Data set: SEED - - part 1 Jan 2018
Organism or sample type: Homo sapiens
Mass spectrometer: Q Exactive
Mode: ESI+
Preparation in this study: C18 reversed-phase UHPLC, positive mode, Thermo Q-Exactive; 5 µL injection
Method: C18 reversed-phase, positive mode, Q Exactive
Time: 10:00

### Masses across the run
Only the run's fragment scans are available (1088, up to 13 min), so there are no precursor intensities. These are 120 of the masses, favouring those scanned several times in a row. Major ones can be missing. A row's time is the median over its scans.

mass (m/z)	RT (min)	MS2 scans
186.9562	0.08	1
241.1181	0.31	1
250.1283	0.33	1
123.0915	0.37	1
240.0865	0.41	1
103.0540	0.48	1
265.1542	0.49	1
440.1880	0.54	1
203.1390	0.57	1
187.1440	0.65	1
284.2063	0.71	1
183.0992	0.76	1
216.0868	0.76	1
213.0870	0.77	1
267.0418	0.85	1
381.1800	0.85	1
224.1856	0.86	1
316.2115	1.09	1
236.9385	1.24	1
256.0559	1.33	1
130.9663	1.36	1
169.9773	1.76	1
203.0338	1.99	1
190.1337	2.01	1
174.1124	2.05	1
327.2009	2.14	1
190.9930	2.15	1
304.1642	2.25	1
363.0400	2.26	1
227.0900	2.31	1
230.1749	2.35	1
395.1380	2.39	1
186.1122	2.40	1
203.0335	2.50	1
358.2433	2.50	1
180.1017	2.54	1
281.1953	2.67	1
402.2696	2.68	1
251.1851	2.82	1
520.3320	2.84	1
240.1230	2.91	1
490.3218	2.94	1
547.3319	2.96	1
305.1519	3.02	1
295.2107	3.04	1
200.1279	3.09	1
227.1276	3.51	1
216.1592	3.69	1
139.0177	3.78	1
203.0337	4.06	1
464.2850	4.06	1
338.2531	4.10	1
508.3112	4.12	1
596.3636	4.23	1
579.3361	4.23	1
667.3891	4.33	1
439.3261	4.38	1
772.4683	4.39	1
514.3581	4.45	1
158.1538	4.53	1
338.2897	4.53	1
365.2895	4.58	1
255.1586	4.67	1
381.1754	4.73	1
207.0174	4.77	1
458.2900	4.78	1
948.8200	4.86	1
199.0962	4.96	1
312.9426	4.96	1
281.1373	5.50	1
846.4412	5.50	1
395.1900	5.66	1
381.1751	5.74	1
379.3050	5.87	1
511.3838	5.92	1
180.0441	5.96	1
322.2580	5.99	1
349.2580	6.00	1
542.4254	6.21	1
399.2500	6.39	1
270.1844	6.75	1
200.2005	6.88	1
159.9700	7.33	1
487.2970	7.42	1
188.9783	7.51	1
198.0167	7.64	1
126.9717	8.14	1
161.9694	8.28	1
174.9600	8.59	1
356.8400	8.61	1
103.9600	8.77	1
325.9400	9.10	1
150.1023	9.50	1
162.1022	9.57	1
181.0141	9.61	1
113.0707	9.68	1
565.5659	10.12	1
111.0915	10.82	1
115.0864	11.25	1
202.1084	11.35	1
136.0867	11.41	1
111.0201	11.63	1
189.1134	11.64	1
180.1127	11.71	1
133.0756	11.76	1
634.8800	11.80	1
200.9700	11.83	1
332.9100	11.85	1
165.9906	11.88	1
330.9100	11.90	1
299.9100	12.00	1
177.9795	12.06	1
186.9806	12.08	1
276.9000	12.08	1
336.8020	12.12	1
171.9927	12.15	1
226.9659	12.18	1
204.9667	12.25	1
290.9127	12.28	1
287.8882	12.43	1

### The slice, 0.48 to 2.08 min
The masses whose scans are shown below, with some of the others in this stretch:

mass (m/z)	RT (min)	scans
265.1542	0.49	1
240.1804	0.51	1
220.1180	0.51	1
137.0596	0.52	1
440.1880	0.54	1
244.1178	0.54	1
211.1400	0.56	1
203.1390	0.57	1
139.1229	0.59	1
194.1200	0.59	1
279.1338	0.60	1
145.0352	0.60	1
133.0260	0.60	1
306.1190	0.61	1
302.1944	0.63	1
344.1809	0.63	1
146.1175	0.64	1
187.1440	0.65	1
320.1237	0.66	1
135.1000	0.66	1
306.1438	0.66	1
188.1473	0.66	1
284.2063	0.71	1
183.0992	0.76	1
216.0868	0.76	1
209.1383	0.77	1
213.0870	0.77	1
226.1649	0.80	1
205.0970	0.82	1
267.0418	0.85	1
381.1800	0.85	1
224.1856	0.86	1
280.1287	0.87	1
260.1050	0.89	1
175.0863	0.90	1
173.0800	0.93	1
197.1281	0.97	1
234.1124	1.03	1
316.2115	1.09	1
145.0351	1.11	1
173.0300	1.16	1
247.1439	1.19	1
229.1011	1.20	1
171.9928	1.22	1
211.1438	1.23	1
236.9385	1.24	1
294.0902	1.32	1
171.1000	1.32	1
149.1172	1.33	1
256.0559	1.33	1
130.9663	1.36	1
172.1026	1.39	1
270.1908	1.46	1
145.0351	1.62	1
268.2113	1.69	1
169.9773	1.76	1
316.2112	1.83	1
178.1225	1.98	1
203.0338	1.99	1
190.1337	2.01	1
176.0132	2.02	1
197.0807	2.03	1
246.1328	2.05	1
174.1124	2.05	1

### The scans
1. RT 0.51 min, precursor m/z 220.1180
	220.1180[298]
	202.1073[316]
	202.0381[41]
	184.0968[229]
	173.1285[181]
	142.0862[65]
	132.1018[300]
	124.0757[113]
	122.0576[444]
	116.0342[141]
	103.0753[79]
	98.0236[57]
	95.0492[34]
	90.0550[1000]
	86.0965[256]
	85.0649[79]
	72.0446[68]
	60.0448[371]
Level 3: C9H17NO5 | [M+H]+ | pantothenic acid or isomer | CC(C)(CO)C(O)C(=O)NCCC(=O)O. (Organic oxygen compounds > Organooxygen compounds).
Assigned peaks:
  220.1180 C9H18NO5+ precursor
  202.1073 C9H16NO4+ loss of H2O
  184.0968 C9H14NO3+ loss of 2 H2O
  142.0862 C7H12NO2+ loss of C2H6O3
  124.0757 C7H10NO+
  116.0342 C4H6NO3+
  103.0753 C5H11O2+
  98.0236 C4H4NO2+
  95.0492 C6H7O+
  90.0550 C3H8NO2+
  86.0965 C5H12N+
  85.0649 C5H9O+
  72.0446 C3H6NO+

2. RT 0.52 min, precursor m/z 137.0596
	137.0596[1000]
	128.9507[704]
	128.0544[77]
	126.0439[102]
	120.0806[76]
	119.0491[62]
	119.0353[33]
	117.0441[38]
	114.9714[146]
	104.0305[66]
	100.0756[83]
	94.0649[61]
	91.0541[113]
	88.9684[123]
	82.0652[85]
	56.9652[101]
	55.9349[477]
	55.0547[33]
Precursor loses CH2O2 to 91.0541. By mass alone: 91.0541 C7H7+. Possible markers: 91.0541 (benzyl or tropylium).

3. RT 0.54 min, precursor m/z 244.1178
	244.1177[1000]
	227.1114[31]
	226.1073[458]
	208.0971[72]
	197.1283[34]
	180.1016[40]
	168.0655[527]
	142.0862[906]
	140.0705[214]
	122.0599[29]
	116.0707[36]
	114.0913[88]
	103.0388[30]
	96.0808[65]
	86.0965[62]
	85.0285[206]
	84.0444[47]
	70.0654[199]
Composition C11H18NO5+; not identified further.
Assigned peaks:
  244.1177 C11H18NO5+ precursor
  226.1073 C11H16NO4+ loss of H2O
  208.0971 C11H14NO3+ loss of 2 H2O
  180.1016 C10H14NO2+ loss of CH2O2 + H2O
  168.0655 C8H10NO3+ loss of C3H8O2
  142.0862 C7H12NO2+
  140.0705 C7H10NO2+
  114.0913 C6H12NO+
  96.0808 C6H10N+
  86.0965 C5H12N+
  85.0285 C4H5O2+
  84.0444 C4H6NO+
  70.0654 C4H8N+

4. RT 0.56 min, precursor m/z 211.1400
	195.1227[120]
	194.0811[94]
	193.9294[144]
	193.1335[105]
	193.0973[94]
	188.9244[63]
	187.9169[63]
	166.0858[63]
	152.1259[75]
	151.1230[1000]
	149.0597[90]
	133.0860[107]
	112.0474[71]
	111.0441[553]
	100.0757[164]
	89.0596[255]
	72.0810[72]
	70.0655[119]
By mass alone: 100.0757 C5H10NO+, 89.0596 C4H9O2+, 72.0810 C4H10N+. Possible markers: 89.0596 (polyethylene glycol unit).

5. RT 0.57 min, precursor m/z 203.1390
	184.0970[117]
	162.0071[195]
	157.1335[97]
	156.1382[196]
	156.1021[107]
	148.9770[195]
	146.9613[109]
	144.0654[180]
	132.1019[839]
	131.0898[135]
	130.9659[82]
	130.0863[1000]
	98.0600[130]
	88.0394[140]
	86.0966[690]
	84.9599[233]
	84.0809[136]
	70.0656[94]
Ion C9H19N2O3+, likely [M+H]+ of C9H18N2O3; structure open. Class: Carboxylic acids and derivatives.
Assigned peaks:
  157.1335 C8H17N2O+ loss of CH2O2
  156.1021 C8H14NO2+ loss of CH5NO
  144.0654 C6H10NO3+ loss of C3H9N
  132.1019 C6H14NO2+ loss of C3H5NO
  130.0863 C6H12NO2+ loss of C3H7NO
  98.0600 C5H8NO+
  88.0394 C3H6NO2+
  86.0966 C5H12N+
  84.0809 C5H10N+
  70.0656 C4H8N+
Chance of each structure for C9H18N2O3 [M+H]+:
  0.14 Ala-Ile, CCC(C)C(NC(=O)C(C)N)C(=O)O
  0.11 2-(3-aminopropanoylamino)-3-methylpentanoic acid, CCC(C)C(NC(=O)CCN)C(=O)O
  0.10 Ala-Leu, CC(C)CC(NC(=O)C(C)N)C(=O)O
  0.65 other

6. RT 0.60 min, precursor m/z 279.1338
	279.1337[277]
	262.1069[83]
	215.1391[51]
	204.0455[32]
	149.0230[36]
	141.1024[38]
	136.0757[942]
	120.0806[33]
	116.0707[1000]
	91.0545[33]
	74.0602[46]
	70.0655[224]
tyrosyl-proline, C14H18N2O4, [M+H]+, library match (level 2). SMILES NC(Cc1ccc(O)cc1)C(=O)N1CCCC1C(=O)O. Compound class: Organic acids and derivatives / Carboxylic acids and derivatives.
Assigned peaks:
  279.1337 C14H19N2O4+ precursor
  262.1069 C14H16NO4+ loss of NH3
  136.0757 C8H10NO+ tyrosine immonium
  116.0707 C5H10NO2+ from *N1CCCC1C(=O)O
  91.0545 C7H7+ benzyl/tropylium
  70.0655 C4H8N+ pyrrolinium (proline/pyrrolidine immonium)

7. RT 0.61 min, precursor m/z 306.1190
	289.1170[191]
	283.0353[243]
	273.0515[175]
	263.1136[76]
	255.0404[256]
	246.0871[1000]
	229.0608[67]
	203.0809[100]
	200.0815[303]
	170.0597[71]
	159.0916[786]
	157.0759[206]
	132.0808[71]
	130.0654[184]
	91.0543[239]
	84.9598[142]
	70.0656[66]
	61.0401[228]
By mass alone: 91.0543 C7H7+, 70.0656 C4H8N+. Possible markers: 91.0543 (benzyl or tropylium).

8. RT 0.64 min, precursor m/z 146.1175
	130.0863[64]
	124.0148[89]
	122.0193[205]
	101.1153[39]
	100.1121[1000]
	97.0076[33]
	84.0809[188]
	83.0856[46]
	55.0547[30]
Composition C7H16NO2+; not identified further. Class: Carboxylic acids and derivatives.
Assigned peaks:
  130.0863 C6H12NO2+ loss of CH4
  100.1121 C6H14N+ loss of CH2O2
  84.0809 C5H10N+ loss of C2H6O2
  83.0856 C6H11+ loss of CH5NO2

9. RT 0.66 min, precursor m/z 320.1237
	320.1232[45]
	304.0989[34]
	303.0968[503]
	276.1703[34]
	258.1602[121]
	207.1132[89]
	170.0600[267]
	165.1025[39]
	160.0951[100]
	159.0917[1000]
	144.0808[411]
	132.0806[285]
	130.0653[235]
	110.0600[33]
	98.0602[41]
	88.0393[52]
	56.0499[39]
Likely Tryptophyl-Aspartate, NC(Cc1c[nH]c2ccccc12)C(=O)NC(CC(=O)O)C(=O)O or a close isomer (C15H17N3O5, [M+H]+). Class: Carboxylic acids and derivatives.
Assigned peaks:
  320.1232 C15H18N3O5+ precursor
  303.0968 C15H15N2O5+ loss of NH3
  207.1132 C11H15N2O2+
  170.0600 C11H8NO+
  159.0917 C10H11N2+
  144.0808 C10H10N+
  132.0806 C9H10N+
  130.0653 C9H8N+
  98.0602 C5H8NO+
  88.0393 C3H6NO2+

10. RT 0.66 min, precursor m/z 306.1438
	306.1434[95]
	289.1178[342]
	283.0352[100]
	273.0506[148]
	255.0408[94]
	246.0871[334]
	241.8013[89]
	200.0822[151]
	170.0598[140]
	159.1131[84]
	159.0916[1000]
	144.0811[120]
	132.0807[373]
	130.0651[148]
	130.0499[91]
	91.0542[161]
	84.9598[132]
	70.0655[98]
Ion formula probably C15H20N3O4+.
Assigned peaks:
  306.1434 C15H20N3O4+ precursor
  289.1178 C15H17N2O4+ loss of NH3
  246.0871 C12H12N3O3+ loss of C3H8O
  200.0822 C11H10N3O+
  170.0598 C11H8NO+
  159.1131 C7H15N2O2+
  159.0916 C10H11N2+
  144.0811 C10H10N+
  132.0807 C9H10N+
  130.0651 C9H8N+
  130.0499 C5H8NO3+
  91.0542 C7H7+
  70.0655 C4H8N+
Chance of each structure for C15H19N3O4 [M+H]+:
  0.16 NC(Cc1c[nH]c2ccccc12)C(=O)NC(CCO)C(=O)O
  0.07 tryptophylthreonine, CC(O)C(NC(=O)C(N)Cc1c[nH]c2ccccc12)C(=O)O
  0.77 other

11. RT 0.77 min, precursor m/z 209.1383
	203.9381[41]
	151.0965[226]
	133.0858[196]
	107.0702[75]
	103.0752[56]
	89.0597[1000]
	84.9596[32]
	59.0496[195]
Ion C9H21O5+, likely [M+H]+ of C9H20O5; structure open. Class: Organooxygen compounds.
Assigned peaks:
  151.0965 C6H15O4+ loss of C3H6O
  133.0858 C6H13O3+ loss of C3H8O2
  107.0702 C4H11O3+
  103.0752 C5H11O2+
  89.0597 C4H9O2+
  59.0496 C3H7O+
Chance of each structure for C9H20O5 [M+H]+:
  0.16 2-[2-[2-(2-hydroxyethoxy)ethoxy]ethoxy]propan-1-ol, CC(CO)OCCOCCOCCO (in silico)
  0.06 COCCOCCOCCOCCO
  0.78 other

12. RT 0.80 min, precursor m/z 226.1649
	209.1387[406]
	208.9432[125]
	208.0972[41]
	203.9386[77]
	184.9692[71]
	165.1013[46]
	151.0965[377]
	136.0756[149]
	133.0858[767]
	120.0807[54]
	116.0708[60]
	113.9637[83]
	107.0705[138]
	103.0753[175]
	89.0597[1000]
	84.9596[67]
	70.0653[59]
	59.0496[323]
Comes out with scan 11, and the two masses fit one molecule, C9H20O5, as [M+H]+ there and [M+NH4]+ here. That would make the ion C9H24NO5+.
Assigned peaks:
  209.1387 C9H21O5+ loss of NH3
  151.0965 C6H15O4+ loss of C3H9NO
  133.0858 C6H13O3+
  107.0705 C4H11O3+
  103.0753 C5H11O2+
  89.0597 C4H9O2+
  59.0496 C3H7O+
Chance of each structure for C9H20O5 [M+NH4]+:
  0.45 COCCOCCOCCOCCO
  0.05 3-[2-[2-(2-hydroxyethoxy)ethoxy]ethoxy]propan-1-ol, OCCCOCCOCCOCCO (in silico)
  0.03 1-[2-[2-(2-hydroxyethoxy)ethoxy]ethoxy]propan-2-ol, CC(O)COCCOCCOCCO (in silico)
  0.47 other

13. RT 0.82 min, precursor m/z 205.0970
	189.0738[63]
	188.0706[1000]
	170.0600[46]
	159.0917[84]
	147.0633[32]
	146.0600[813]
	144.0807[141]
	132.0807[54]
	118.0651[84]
Neutral formula C11H12N2O2 ([M+H]+); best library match Tryptophan, SMILES c1ccc2c(CC(N)C(=O)O)c[nH]c2c1. Could also be O=C(O)CNCc1c[nH]c2ccccc12. Compound class: Organoheterocyclic compounds > Indoles and derivatives.
Assigned peaks:
  188.0706 C11H10NO2+ loss of NH3
  170.0600 C11H8NO+ loss of H2O + NH3
  159.0917 C10H11N2+ loss of CH2O2
  146.0600 C9H8NO+ loss of C2H5NO
  144.0807 C10H10N+ loss of CH3NO2
  132.0807 C9H10N+ loss of C2H3NO2
  118.0651 C8H8N+ loss of C3H5NO2

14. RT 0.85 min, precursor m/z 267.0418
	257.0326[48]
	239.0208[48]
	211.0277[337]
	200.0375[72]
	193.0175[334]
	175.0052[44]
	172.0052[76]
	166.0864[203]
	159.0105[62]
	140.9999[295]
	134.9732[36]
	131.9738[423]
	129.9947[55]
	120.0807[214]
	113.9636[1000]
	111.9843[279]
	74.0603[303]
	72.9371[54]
Likely iron adduct ion: FeC10H15N2O3+.

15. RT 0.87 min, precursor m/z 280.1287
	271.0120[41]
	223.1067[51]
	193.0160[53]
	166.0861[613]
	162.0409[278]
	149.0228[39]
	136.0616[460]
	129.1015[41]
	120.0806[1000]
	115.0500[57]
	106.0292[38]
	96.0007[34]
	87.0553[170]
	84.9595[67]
Likely Gly-Gly-Phe, NCC(=O)NCC(=O)NC(Cc1ccccc1)C(=O)O or a close isomer (C13H17N3O4, [M+H]+). Class: Carboxylic acids and derivatives.
Assigned peaks:
  223.1067 C11H15N2O3+ loss of C2H3NO
  166.0861 C9H12NO2+
  129.1015 C6H13N2O+
  120.0806 C8H10N+
  115.0500 C4H7N2O2+
  87.0553 C3H7N2O+

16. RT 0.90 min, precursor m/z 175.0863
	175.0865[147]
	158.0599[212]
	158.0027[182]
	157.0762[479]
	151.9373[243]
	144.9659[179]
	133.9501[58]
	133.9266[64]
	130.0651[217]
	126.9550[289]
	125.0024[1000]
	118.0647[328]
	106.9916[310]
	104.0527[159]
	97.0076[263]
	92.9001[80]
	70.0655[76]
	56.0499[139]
Composition C10H11N2O+; not identified further. Much of the strong signal is not assigned to this ion.

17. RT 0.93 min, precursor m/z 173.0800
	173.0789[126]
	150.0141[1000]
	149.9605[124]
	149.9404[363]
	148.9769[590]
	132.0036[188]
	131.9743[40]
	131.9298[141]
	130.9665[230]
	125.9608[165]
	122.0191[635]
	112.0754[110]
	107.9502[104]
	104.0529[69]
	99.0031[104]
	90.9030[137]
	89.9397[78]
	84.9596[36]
Ion formula probably C8H13O4+. A better scan would help confirm this. Much of the strong signal is not assigned to this ion.

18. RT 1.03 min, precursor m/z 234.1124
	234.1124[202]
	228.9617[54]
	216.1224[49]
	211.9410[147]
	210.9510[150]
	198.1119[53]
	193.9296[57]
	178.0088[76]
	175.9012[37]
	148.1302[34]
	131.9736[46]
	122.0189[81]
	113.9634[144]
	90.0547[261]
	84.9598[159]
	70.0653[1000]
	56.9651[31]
Ion C13H16NO3+, likely [M+H]+ of C13H15NO3; structure open.
Assigned peaks:
  234.1124 C13H16NO3+ precursor
  90.0547 C3H8NO2+
  70.0653 C4H8N+

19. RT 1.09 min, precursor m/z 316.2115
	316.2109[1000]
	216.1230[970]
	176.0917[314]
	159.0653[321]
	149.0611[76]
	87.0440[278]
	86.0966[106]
Ion C16H30NO5+, likely [M+H]+ of C16H29NO5; structure open.
Assigned peaks:
  316.2109 C16H30NO5+ precursor
  216.1230 C10H18NO4+
  176.0917 C7H14NO4+
  159.0653 C7H11O4+
  87.0440 C4H7O2+
  86.0966 C5H12N+
Chance of each structure for C16H29NO5 [M+H]+:
  0.21 COC(=O)CCC(=O)OCCN1C(C)(C)CC(O)CC1(C)C
  0.06 CC1(C)CC(O)CC(C)(C)N1CCOC(=O)CCCC(=O)O (in silico)
  0.05 C=C(CC(=O)OC)OOCCN1C(C)(C)CC(O)CC1(C)C
  0.04 COC(=O)CCC(=O)OCCN1C(C)(C)CCC(O)C1(C)C
  0.64 other

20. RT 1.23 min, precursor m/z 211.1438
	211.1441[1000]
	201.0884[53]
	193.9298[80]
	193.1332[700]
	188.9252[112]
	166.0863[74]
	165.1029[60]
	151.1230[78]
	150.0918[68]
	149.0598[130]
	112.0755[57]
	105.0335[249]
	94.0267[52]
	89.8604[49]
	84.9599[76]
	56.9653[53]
Composition C11H19N2O2+; not identified further.
Assigned peaks:
  211.1441 C11H19N2O2+ precursor
  193.1332 C11H17N2O+ loss of H2O
  166.0863 C9H12NO2+ loss of C2H7N
  165.1029 C9H13N2O+ loss of C2H6O
  151.1230 C9H15N2+ loss of C2H4O2
  150.0918 C9H12NO+ loss of C2H7NO
  112.0755 C6H10NO+ loss of C5H9NO
  105.0335 C7H5O+

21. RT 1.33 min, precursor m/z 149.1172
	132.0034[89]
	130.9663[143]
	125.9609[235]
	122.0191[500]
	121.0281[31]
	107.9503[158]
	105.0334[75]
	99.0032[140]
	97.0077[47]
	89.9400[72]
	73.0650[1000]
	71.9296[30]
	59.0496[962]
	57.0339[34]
Ion C7H17O3+, likely [M+H]+ of C7H16O3; structure open. Class: Organooxygen compounds.
Assigned peaks:
  73.0650 C4H9O+ loss of C3H8O2
  59.0496 C3H7O+ loss of C4H10O2

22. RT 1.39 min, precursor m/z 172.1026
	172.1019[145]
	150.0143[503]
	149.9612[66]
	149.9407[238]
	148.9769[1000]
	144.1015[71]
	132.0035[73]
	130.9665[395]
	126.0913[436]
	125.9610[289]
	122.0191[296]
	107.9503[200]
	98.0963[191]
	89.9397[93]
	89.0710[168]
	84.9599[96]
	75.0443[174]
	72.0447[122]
By mass alone: 98.0963 C6H12N+.

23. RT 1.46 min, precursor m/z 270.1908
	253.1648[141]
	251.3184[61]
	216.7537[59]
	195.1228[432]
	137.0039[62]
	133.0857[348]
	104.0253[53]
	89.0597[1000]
Ion C11H28NO6+, likely [M+NH4]+ of C11H24O6; structure open. Class: Organooxygen compounds.
Assigned peaks:
  253.1648 C11H25O6+ loss of NH3
  195.1228 C8H19O5+ loss of C3H9NO
  133.0857 C6H13O3+
  89.0597 C4H9O2+
Chance of each structure for C11H24O6 [M+NH4]+:
  0.10 CC(CO)OCCOCCOCCOCCO (in silico)
  0.10 CC(O)COCCOCCOCCOCCO
  0.07 2,5,8,11,14-Pentaoxahexadecan-16-ol, COCCOCCOCCOCCOCCO
  0.73 other

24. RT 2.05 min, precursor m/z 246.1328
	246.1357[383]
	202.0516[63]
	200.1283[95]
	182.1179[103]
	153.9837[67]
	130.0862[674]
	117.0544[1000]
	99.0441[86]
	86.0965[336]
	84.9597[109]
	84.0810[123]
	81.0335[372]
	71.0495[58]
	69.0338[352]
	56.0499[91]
Precursor loses CH2O2 + H2O to 182.1179, C6H10O5 to 84.0810. Tentative formulas, best first: C11H20NO5+ 0.75. The first would be C11H19NO5 as [M+H]+. Assuming C11H20NO5+: peaks explained: 200.1283 C10H18NO3+, 182.1179 C10H16NO2+, 130.0862 C6H12NO2+, 117.0544 C5H9O3+, 99.0441 C5H7O2+, 86.0965 C5H12N+, 84.0810 C5H10N+, 81.0335 C5H5O+, 71.0495 C4H7O+, 69.0338 C4H5O+, 56.0499 C3H6N+.

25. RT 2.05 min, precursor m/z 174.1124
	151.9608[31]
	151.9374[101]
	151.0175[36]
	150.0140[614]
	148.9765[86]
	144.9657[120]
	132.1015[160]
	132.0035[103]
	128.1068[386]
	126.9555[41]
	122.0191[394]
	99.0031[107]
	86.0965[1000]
Ion C8H16NO3+, likely [M+H]+ of C8H15NO3; structure open. Class: Carboxylic acids and derivatives.
Assigned peaks:
  132.1015 C6H14NO2+ loss of C2H2O
  128.1068 C7H14NO+ loss of CH2O2
  86.0965 C5H12N+ loss of C3H4O3
Chance of each structure for C8H15NO3 [M+H]+:
  0.19 N-acetyl-l-leucine, CC(=O)NC(CC(C)C)C(=O)O
  0.12 N-Acetyl-allo-isoleucine, CCC(C)C(NC(C)=O)C(=O)O
  0.10 N-acetyl-d-norleucine, CCCCC(NC(C)=O)C(=O)O
  0.59 other

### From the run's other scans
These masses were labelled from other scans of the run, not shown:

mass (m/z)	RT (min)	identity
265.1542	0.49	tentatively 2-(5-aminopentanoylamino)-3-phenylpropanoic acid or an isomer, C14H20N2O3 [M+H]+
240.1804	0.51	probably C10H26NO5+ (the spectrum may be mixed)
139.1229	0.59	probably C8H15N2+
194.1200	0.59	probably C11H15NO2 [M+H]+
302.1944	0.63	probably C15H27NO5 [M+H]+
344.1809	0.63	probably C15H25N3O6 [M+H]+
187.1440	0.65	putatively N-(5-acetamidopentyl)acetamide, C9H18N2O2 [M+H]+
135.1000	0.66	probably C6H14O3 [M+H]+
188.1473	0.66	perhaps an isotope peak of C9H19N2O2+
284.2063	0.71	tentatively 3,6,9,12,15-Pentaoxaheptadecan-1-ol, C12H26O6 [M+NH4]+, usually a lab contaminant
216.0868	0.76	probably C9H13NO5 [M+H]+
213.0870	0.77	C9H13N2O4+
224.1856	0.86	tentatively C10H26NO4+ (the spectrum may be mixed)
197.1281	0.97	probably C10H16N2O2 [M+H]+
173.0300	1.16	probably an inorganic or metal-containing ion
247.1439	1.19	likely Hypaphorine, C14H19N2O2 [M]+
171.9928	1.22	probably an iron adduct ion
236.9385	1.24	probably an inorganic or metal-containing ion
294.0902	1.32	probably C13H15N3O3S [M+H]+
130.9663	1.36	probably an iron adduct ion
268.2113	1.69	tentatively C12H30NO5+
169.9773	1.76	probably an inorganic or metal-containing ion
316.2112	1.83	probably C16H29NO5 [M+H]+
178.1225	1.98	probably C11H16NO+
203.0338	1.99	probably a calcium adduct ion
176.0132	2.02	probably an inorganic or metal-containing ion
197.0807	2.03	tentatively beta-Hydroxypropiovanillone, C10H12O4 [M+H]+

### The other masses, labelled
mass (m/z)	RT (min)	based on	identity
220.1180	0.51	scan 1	tentatively pantothenic acid or an isomer, C9H17NO5 [M+H]+
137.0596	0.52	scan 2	unknown
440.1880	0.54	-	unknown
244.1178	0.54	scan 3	C11H18NO5+
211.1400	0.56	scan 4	unknown
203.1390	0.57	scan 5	probably C9H18N2O3 [M+H]+
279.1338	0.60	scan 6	putatively tyrosyl-proline, C14H18N2O4 [M+H]+
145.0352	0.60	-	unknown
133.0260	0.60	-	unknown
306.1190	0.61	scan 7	unknown
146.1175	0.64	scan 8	C7H16NO2+
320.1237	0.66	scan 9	likely Tryptophyl-Aspartate or an isomer, C15H17N3O5 [M+H]+
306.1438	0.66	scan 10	tentatively C15H20N3O4+
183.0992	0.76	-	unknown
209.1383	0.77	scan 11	probably C9H20O5 [M+H]+
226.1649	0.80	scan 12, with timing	probably [M+NH4]+ of the molecule that gives 209.1383 (C9H20O5)
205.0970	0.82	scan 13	putatively Tryptophan or an isomer, C11H12N2O2 [M+H]+
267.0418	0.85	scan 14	probably an iron adduct ion
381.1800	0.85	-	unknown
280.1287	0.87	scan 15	likely Gly-Gly-Phe or an isomer, C13H17N3O4 [M+H]+
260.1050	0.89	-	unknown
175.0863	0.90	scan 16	probably C10H11N2O+ (the spectrum may be mixed)
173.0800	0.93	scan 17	tentatively C8H13O4+ (the spectrum may be mixed)
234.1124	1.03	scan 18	probably C13H15NO3 [M+H]+
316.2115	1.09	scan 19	probably C16H29NO5 [M+H]+
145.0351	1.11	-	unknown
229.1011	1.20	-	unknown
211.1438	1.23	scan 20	C11H19N2O2+
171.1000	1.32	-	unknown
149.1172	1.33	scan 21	probably C7H16O3 [M+H]+
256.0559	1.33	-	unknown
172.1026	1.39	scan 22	unknown
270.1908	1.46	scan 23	probably C11H24O6 [M+NH4]+
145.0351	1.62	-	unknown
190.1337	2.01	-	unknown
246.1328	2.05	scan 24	unknown
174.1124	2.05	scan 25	probably C8H15NO3 [M+H]+

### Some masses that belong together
- At 0.77 min, 2 masses probably come from one molecule, C9H20O5: 209.1383 [M+H]+ and 226.1649 [M+NH4]+.